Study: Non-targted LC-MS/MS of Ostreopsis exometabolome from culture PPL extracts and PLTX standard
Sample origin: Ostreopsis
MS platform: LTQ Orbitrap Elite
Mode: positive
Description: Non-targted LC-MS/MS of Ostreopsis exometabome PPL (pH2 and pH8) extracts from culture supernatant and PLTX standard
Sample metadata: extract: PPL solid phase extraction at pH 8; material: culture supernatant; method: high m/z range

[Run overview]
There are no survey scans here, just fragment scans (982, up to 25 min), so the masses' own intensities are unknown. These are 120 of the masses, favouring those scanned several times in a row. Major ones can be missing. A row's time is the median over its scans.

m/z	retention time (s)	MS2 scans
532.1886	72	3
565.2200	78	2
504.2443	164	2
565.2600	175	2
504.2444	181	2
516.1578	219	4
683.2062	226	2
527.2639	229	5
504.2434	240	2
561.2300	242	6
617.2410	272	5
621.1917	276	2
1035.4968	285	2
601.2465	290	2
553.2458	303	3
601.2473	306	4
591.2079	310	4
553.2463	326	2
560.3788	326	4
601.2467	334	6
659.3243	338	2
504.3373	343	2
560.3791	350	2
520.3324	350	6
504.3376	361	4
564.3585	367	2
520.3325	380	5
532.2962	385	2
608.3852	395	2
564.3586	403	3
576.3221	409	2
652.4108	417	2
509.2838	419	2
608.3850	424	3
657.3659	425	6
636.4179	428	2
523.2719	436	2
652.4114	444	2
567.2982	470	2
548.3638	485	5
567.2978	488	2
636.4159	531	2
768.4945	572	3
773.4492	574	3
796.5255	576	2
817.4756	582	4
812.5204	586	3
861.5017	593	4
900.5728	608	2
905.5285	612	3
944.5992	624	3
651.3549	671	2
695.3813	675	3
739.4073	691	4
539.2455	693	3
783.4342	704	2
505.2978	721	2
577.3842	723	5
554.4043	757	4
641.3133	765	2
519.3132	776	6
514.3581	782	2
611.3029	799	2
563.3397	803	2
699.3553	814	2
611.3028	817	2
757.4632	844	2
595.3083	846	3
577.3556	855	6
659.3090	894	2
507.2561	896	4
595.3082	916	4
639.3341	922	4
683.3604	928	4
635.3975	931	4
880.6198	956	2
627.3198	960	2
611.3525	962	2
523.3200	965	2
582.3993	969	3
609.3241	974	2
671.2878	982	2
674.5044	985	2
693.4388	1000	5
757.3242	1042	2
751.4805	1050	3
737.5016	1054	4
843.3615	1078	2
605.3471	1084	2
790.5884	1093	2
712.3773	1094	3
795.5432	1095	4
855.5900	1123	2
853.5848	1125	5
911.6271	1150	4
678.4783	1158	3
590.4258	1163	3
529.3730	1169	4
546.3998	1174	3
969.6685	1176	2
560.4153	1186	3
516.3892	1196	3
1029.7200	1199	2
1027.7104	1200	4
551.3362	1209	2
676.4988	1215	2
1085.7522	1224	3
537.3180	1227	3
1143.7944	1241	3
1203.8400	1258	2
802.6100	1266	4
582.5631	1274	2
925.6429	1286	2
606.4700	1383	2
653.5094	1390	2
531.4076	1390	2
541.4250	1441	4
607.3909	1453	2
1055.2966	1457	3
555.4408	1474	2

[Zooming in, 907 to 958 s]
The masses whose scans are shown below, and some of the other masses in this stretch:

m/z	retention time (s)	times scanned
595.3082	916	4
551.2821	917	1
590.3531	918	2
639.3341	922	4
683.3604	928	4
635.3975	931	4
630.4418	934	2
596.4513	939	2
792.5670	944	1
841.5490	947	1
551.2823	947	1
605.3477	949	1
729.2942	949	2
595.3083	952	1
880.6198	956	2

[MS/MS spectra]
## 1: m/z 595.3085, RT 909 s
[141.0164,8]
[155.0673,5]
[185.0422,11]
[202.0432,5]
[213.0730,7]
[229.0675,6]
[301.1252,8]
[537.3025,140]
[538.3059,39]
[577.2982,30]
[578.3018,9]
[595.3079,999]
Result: C29H48NaO11+; most likely C29H48O11 as [M+Na]+. No structure assigned. Estimated probability 0.85.
Assigned peaks:
- 141.0164 C4H6NaO4+
- 185.0422 C6H10NaO5+
- 213.0730 C8H14NaO5+
- 229.0675 C8H14NaO6+
- 301.1252 C12H22NaO7+
- 577.2982 C29H46NaO10+ loss of H2O
- 595.3079 C29H48NaO11+ precursor

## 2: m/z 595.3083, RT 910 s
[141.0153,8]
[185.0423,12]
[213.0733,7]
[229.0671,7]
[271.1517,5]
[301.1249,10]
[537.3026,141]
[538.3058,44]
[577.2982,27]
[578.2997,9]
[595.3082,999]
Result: C29H48NaO11+; most likely C29H48O11 as [M+Na]+. No structure assigned. Estimated probability 0.85.
Assigned peaks:
- 141.0153 C4H6NaO4+
- 185.0423 C6H10NaO5+
- 213.0733 C8H14NaO5+
- 229.0671 C8H14NaO6+
- 301.1249 C12H22NaO7+
- 577.2982 C29H46NaO10+ loss of H2O
- 595.3082 C29H48NaO11+ precursor

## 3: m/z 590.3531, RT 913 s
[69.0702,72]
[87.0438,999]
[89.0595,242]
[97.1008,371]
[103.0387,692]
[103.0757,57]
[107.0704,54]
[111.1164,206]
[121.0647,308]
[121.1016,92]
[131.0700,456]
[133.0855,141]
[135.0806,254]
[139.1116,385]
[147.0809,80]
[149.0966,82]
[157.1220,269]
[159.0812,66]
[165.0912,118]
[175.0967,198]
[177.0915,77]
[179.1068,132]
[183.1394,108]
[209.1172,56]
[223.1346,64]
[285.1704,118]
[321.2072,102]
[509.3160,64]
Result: Comes out with scan 1, and together they fit one molecule, C29H48O11, as [M+Na]+ there and [M+NH4]+ here. The ion is then C29H52NO11+.
Assigned peaks:
- 69.0702 C5H9+
- 87.0438 C4H7O2+
- 89.0595 C4H9O2+
- 97.1008 C7H13+
- 103.0387 C4H7O3+
- 103.0757 C5H11O2+
- 107.0704 C4H11O3+
- 111.1164 C8H15+
- 121.0647 C8H9O+
- 121.1016 C9H13+
- 131.0700 C6H11O3+
- 133.0855 C6H13O3+
- 135.0806 C9H11O+
- 139.1116 C9H15O+
- 147.0809 C10H11O+
- 149.0966 C10H13O+
- 157.1220 C9H17O2+
- 165.0912 C10H13O2+
- 175.0967 C8H15O4+
- 177.0915 C11H13O2+
- 179.1068 C11H15O2+
- 209.1172 C12H17O3+
- 285.1704 C15H25O5+
- 321.2072 C19H29O4+

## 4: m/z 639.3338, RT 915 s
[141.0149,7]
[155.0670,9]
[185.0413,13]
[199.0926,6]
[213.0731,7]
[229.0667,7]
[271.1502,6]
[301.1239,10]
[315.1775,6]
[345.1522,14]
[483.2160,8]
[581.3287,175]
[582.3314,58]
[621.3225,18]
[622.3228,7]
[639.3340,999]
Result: Ion formula probably C31H52NaO12+. Estimated probability 0.61.
Assigned peaks:
- 155.0670 C6H12NaO3+
- 185.0413 C6H10NaO5+
- 213.0731 C8H14NaO5+
- 229.0667 C8H14NaO6+
- 301.1239 C12H22NaO7+
- 621.3225 C31H50NaO11+ loss of H2O
- 639.3340 C31H52NaO12+ precursor

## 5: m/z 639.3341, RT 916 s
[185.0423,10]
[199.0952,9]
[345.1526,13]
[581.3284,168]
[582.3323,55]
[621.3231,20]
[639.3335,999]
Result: Ion formula probably C31H52NaO12+. Estimated probability 0.61.
Assigned peaks:
- 185.0423 C6H10NaO5+
- 199.0952 C10H15O4+
- 621.3231 C31H50NaO11+ loss of H2O
- 639.3335 C31H52NaO12+ precursor

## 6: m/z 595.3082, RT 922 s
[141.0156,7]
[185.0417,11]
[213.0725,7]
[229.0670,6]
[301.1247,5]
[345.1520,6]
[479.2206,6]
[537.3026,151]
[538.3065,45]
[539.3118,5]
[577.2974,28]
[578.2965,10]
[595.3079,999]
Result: C29H48NaO11+; most likely C29H48O11 as [M+Na]+. No structure assigned. Estimated probability 0.85.
Assigned peaks:
- 141.0156 C4H6NaO4+
- 185.0417 C6H10NaO5+
- 213.0725 C8H14NaO5+
- 577.2974 C29H46NaO10+ loss of H2O
- 595.3079 C29H48NaO11+ precursor

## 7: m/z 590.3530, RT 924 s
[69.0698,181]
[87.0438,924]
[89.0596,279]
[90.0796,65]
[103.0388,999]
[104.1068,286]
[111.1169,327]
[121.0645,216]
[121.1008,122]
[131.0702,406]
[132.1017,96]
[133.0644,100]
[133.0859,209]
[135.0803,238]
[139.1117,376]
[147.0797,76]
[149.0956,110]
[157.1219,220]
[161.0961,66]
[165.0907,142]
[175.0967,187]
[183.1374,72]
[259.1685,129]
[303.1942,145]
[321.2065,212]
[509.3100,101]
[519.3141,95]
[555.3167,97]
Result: This mass peaks at the same time as that of scan 1, and the two masses fit one molecule, C29H48O11, as [M+Na]+ there and [M+NH4]+ here. The ion is then C29H52NO11+.
Assigned peaks:
- 69.0698 C5H9+
- 87.0438 C4H7O2+
- 89.0596 C4H9O2+
- 103.0388 C4H7O3+
- 111.1169 C8H15+
- 121.0645 C8H9O+
- 121.1008 C9H13+
- 131.0702 C6H11O3+
- 133.0644 C9H9O+
- 133.0859 C6H13O3+
- 135.0803 C9H11O+
- 139.1117 C9H15O+
- 147.0797 C10H11O+
- 149.0956 C10H13O+
- 157.1219 C9H17O2+
- 161.0961 C11H13O+
- 165.0907 C10H13O2+
- 175.0967 C8H15O4+
- 183.1374 C11H19O2+
- 259.1685 C17H23O2+
- 303.1942 C19H27O3+
- 321.2065 C19H29O4+
- 509.3100 C28H45O8+
- 519.3141 C26H47O10+ loss of C3H5NO
- 555.3167 C29H47O10+ loss of H2O + NH3

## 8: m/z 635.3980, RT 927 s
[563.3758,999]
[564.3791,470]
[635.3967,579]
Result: C30H60NaO12+; most likely C30H60O12 as [M+Na]+. No structure assigned. Another ion of the same compound would help confirm this. Estimated probability 0.89.

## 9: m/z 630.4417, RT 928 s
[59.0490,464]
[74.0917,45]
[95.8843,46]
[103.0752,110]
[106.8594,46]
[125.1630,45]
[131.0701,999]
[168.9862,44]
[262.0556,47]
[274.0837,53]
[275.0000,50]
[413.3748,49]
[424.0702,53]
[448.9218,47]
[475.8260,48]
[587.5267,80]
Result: Appears at about the same time as scan 8, and together they fit one molecule, C30H60O12, as [M+Na]+ there and [M+NH4]+ here. The ion is then C30H64NO12+.
Assigned peaks:
- 59.0490 C3H7O+
- 103.0752 C5H11O2+
- 131.0701 C6H11O3+
- 262.0556 C9H12NO8+
Possible structures for C30H60O12 [M+NH4]+ (probability):
- CC(O)COC(C)COC(C)COC(C)COC(C)COC(C)COC(C)COC(C)COC(C)COC(C)C(=O)O (in silico): 0.11
- CC(O)COC(C)COC(C)COC(C)COC(C)COC(C)COC(C)COC(C)COC(C)COCCC(=O)O: 0.04
- other: 0.85

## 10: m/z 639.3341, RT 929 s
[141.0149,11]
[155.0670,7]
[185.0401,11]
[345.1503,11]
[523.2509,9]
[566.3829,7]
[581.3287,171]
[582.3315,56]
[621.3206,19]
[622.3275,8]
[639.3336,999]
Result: Ion formula probably C31H52NaO12+. Estimated probability 0.61.
Assigned peaks:
- 141.0149 C4H6NaO4+
- 155.0670 C6H12NaO3+
- 345.1503 C14H26NaO8+
- 523.2509 C25H40NaO10+
- 621.3206 C31H50NaO11+ loss of H2O
- 639.3336 C31H52NaO12+ precursor

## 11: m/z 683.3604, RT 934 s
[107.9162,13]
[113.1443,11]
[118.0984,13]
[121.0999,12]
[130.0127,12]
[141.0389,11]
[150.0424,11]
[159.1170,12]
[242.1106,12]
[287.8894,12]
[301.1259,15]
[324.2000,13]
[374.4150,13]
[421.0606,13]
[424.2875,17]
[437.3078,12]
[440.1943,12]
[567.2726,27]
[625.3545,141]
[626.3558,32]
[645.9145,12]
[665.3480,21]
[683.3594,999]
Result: Best formula C40H47FN4O5 as [M+H]+; not identified further.
Assigned peaks:
- 130.0127 C4H4NO4+
- 301.1259 C21H16FN+•
- 437.3078 C27H38FN4+
- 440.1943 C27H26N3O3+
- 625.3545 C38H46FN4O3+ loss of C2H2O2
- 665.3480 C40H46FN4O4+ loss of H2O
- 683.3594 C40H48FN4O5+ precursor

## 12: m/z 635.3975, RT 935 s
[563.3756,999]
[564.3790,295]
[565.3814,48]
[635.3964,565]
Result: C30H60NaO12+; most likely C30H60O12 as [M+Na]+. No structure assigned. Another ion of the same compound would help confirm this. Estimated probability 0.89.

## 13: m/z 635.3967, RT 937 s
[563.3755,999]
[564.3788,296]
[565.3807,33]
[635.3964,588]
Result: C30H60NaO12+; most likely C30H60O12 as [M+Na]+. No structure assigned. Another ion of the same compound would help confirm this. Estimated probability 0.89.

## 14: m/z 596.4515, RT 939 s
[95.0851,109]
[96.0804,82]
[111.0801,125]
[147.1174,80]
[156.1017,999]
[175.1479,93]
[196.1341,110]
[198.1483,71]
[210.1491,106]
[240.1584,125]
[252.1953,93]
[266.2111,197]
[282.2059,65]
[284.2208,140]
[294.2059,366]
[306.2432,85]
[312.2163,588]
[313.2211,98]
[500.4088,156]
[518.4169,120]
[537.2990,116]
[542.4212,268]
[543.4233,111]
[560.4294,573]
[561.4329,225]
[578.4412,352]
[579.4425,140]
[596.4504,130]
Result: C34H62NO7+; most likely C34H61NO7 as [M+H]+. No structure assigned. Estimated probability 0.75.
Assigned peaks:
- 95.0851 C7H11+
- 96.0804 C6H10N+
- 111.0801 C7H11O+
- 147.1174 C11H15+
- 156.1017 C8H14NO2+
- 175.1479 C13H19+
- 198.1483 C11H20NO2+
- 210.1491 C12H20NO2+
- 240.1584 C13H22NO3+
- 252.1953 C15H26NO2+
- 266.2111 C16H28NO2+
- 282.2059 C16H28NO3+
- 284.2208 C16H30NO3+
- 294.2059 C17H28NO3+
- 306.2432 C19H32NO2+
- 312.2163 C17H30NO4+
- 500.4088 C32H54NO3+
- 542.4212 C34H56NO4+ loss of 3 H2O
- 560.4294 C34H58NO5+ loss of 2 H2O
- 578.4412 C34H60NO6+ loss of H2O
- 596.4504 C34H62NO7+ precursor

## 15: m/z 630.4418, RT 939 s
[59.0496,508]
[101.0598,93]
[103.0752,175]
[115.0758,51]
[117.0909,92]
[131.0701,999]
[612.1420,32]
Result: This mass peaks at the same time as that of scan 8, and the two masses fit one molecule, C30H60O12, as [M+Na]+ there and [M+NH4]+ here. The ion is then C30H64NO12+.
Assigned peaks:
- 59.0496 C3H7O+
- 101.0598 C5H9O2+
- 103.0752 C5H11O2+
- 115.0758 C6H11O2+
- 117.0909 C6H13O2+
- 131.0701 C6H11O3+
Possible structures for C30H60O12 [M+NH4]+ (probability):
- CC(O)COC(C)COC(C)COC(C)COC(C)COC(C)COC(C)COC(C)COC(C)COC(C)C(=O)O (in silico): 0.11
- CC(O)COC(C)COC(C)COC(C)COC(C)COC(C)COC(C)COC(C)COC(C)COCCC(=O)O: 0.04
- other: 0.85

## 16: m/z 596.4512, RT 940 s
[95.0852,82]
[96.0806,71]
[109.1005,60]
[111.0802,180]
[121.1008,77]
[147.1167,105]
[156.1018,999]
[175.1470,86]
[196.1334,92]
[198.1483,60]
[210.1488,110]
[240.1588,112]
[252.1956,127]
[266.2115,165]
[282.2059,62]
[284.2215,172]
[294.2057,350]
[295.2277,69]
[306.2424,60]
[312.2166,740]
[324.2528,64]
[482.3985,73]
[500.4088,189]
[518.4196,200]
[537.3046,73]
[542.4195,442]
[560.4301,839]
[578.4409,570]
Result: Composition C34H62NO7+; not identified further. Estimated probability 0.91.
Assigned peaks:
- 95.0852 C7H11+
- 96.0806 C6H10N+
- 109.1005 C8H13+
- 111.0802 C7H11O+
- 121.1008 C9H13+
- 147.1167 C11H15+
- 156.1018 C8H14NO2+
- 175.1470 C13H19+
- 196.1334 C11H18NO2+
- 198.1483 C11H20NO2+
- 210.1488 C12H20NO2+
- 240.1588 C13H22NO3+
- 252.1956 C15H26NO2+
- 266.2115 C16H28NO2+
- 282.2059 C16H28NO3+
- 284.2215 C16H30NO3+
- 294.2057 C17H28NO3+
- 295.2277 C18H31O3+
- 306.2424 C19H32NO2+
- 312.2166 C17H30NO4+
- 324.2528 C19H34NO3+
- 482.3985 C32H52NO2+
- 500.4088 C32H54NO3+
- 518.4196 C32H56NO4+ loss of C2H6O3
- 542.4195 C34H56NO4+ loss of 3 H2O
- 560.4301 C34H58NO5+ loss of 2 H2O
- 578.4409 C34H60NO6+ loss of H2O

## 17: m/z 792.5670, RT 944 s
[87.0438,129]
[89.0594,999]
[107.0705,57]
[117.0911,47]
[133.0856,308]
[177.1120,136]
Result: By mass alone: 107.0705 C4H11O3+, 89.0594 C4H9O2+, 87.0438 C4H7O2+. Possible markers: 89.0594 (polyethylene glycol unit).

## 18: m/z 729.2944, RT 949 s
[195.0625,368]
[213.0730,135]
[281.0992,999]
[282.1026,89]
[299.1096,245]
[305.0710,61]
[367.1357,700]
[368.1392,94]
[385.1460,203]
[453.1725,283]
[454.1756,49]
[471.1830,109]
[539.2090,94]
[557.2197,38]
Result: C32H50NaO17+; most likely C32H50O17 as [M+Na]+. No structure assigned. Estimated probability 1.00. Likely class: Carboxylic acids and derivatives.
Assigned peaks:
- 195.0625 C8H12NaO4+
- 213.0730 C8H14NaO5+
- 281.0992 C12H18NaO6+
- 299.1096 C12H20NaO7+
- 305.0710 C8H17O12+
- 367.1357 C16H24NaO8+
- 385.1460 C16H26NaO9+
Possible structures for C32H50O17 [M+Na]+ (probability):
- CC(O)CC(=O)OC(C)CC(=O)OC(C)CC(=O)OC(C)CC(=O)OC(C)CC(=O)OC(C)CC(=O)OC(C)CC(=O)OC(C)CC(=O)O (in silico): 0.23
- other: 0.77

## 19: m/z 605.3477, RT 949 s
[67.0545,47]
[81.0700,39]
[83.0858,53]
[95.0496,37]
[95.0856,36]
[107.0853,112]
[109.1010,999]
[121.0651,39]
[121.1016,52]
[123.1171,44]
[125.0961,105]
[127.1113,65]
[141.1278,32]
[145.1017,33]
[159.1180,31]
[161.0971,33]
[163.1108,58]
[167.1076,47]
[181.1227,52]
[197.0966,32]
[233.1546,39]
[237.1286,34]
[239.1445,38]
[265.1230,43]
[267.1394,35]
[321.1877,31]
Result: By mass alone: 125.0961 C8H13O+, 121.1016 C9H13+, 109.1010 C8H13+, 107.0853 C8H11+, 83.0858 C6H11+.

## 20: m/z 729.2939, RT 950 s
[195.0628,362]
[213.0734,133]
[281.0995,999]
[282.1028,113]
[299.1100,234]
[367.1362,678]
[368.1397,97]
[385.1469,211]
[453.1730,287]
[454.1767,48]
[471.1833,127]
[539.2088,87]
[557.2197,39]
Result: C32H50NaO17+; most likely C32H50O17 as [M+Na]+. No structure assigned. Estimated probability 1.00. Likely class: Carboxylic acids and derivatives.
Assigned peaks:
- 195.0628 C8H12NaO4+
- 213.0734 C8H14NaO5+
- 281.0995 C12H18NaO6+
- 299.1100 C12H20NaO7+
- 367.1362 C16H24NaO8+
Possible structures for C32H50O17 [M+Na]+ (probability):
- CC(O)CC(=O)OC(C)CC(=O)OC(C)CC(=O)OC(C)CC(=O)OC(C)CC(=O)OC(C)CC(=O)OC(C)CC(=O)OC(C)CC(=O)O (in silico): 0.23
- other: 0.77

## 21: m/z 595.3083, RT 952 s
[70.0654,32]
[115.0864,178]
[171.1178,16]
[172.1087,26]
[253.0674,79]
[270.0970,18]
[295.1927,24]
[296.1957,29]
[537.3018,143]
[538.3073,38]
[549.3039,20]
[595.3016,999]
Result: Precursor loses CH2O2 to 549.3039. By mass alone: 115.0864 C5H11N2O+, 70.0654 C4H8N+. Possible markers: 70.0654 (proline immonium).

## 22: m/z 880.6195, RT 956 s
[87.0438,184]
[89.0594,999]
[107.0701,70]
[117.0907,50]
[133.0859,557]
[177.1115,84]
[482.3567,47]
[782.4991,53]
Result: C42H90NO17+; most likely C42H86O17 as [M+NH4]+. No structure assigned. Estimated probability 0.76.
Assigned peaks:
- 87.0438 C4H7O2+
- 89.0594 C4H9O2+
- 107.0701 C4H11O3+
- 117.0907 C6H13O2+
- 133.0859 C6H13O3+
- 177.1115 C8H17O4+
Possible structures for C42H86O17 [M+NH4]+ (probability):
- CCCCCCCCCCOCCOCCOCCOCCOCCOCCOCCOCCOCCOCCOCCOCCOCCOCCOCCOCCO: 0.47
- other: 0.53

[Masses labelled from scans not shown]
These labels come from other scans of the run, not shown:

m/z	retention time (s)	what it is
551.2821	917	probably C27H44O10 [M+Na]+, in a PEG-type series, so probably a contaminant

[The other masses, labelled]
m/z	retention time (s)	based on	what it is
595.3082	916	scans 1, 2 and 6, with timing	probably [M+Na]+ of the molecule that gives 590.3531 (C29H48O11)
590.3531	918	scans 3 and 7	probably C29H48O11 [M+NH4]+
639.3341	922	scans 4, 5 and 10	tentatively C31H52NaO12+, in a PEG-type series, so probably a contaminant
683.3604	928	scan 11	probably C40H47FN4O5 [M+H]+
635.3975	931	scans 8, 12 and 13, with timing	probably [M+Na]+ of the molecule that gives 630.4418 (C30H60O12)
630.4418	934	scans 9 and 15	probably C30H60O12 [M+NH4]+
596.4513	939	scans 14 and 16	probably C34H61NO7 [M+H]+
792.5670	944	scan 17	unknown
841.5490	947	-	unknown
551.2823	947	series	probably a PEG-type polymer or detergent, in a series 44.026 Da apart in neutral mass
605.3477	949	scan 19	unknown
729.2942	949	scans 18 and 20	probably C32H50O17 [M+Na]+
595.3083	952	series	probably a PEG-type polymer or detergent, in a series 44.026 Da apart in neutral mass
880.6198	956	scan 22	probably C42H86O17 [M+NH4]+

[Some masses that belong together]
- At 918 s, 2 masses probably come from one molecule, C29H48O11: 590.3531 [M+NH4]+ and 595.3082 [M+Na]+.
- At 934 s, 2 masses probably come from one molecule, C30H60O12: 630.4418 [M+NH4]+ and 635.3975 [M+Na]+.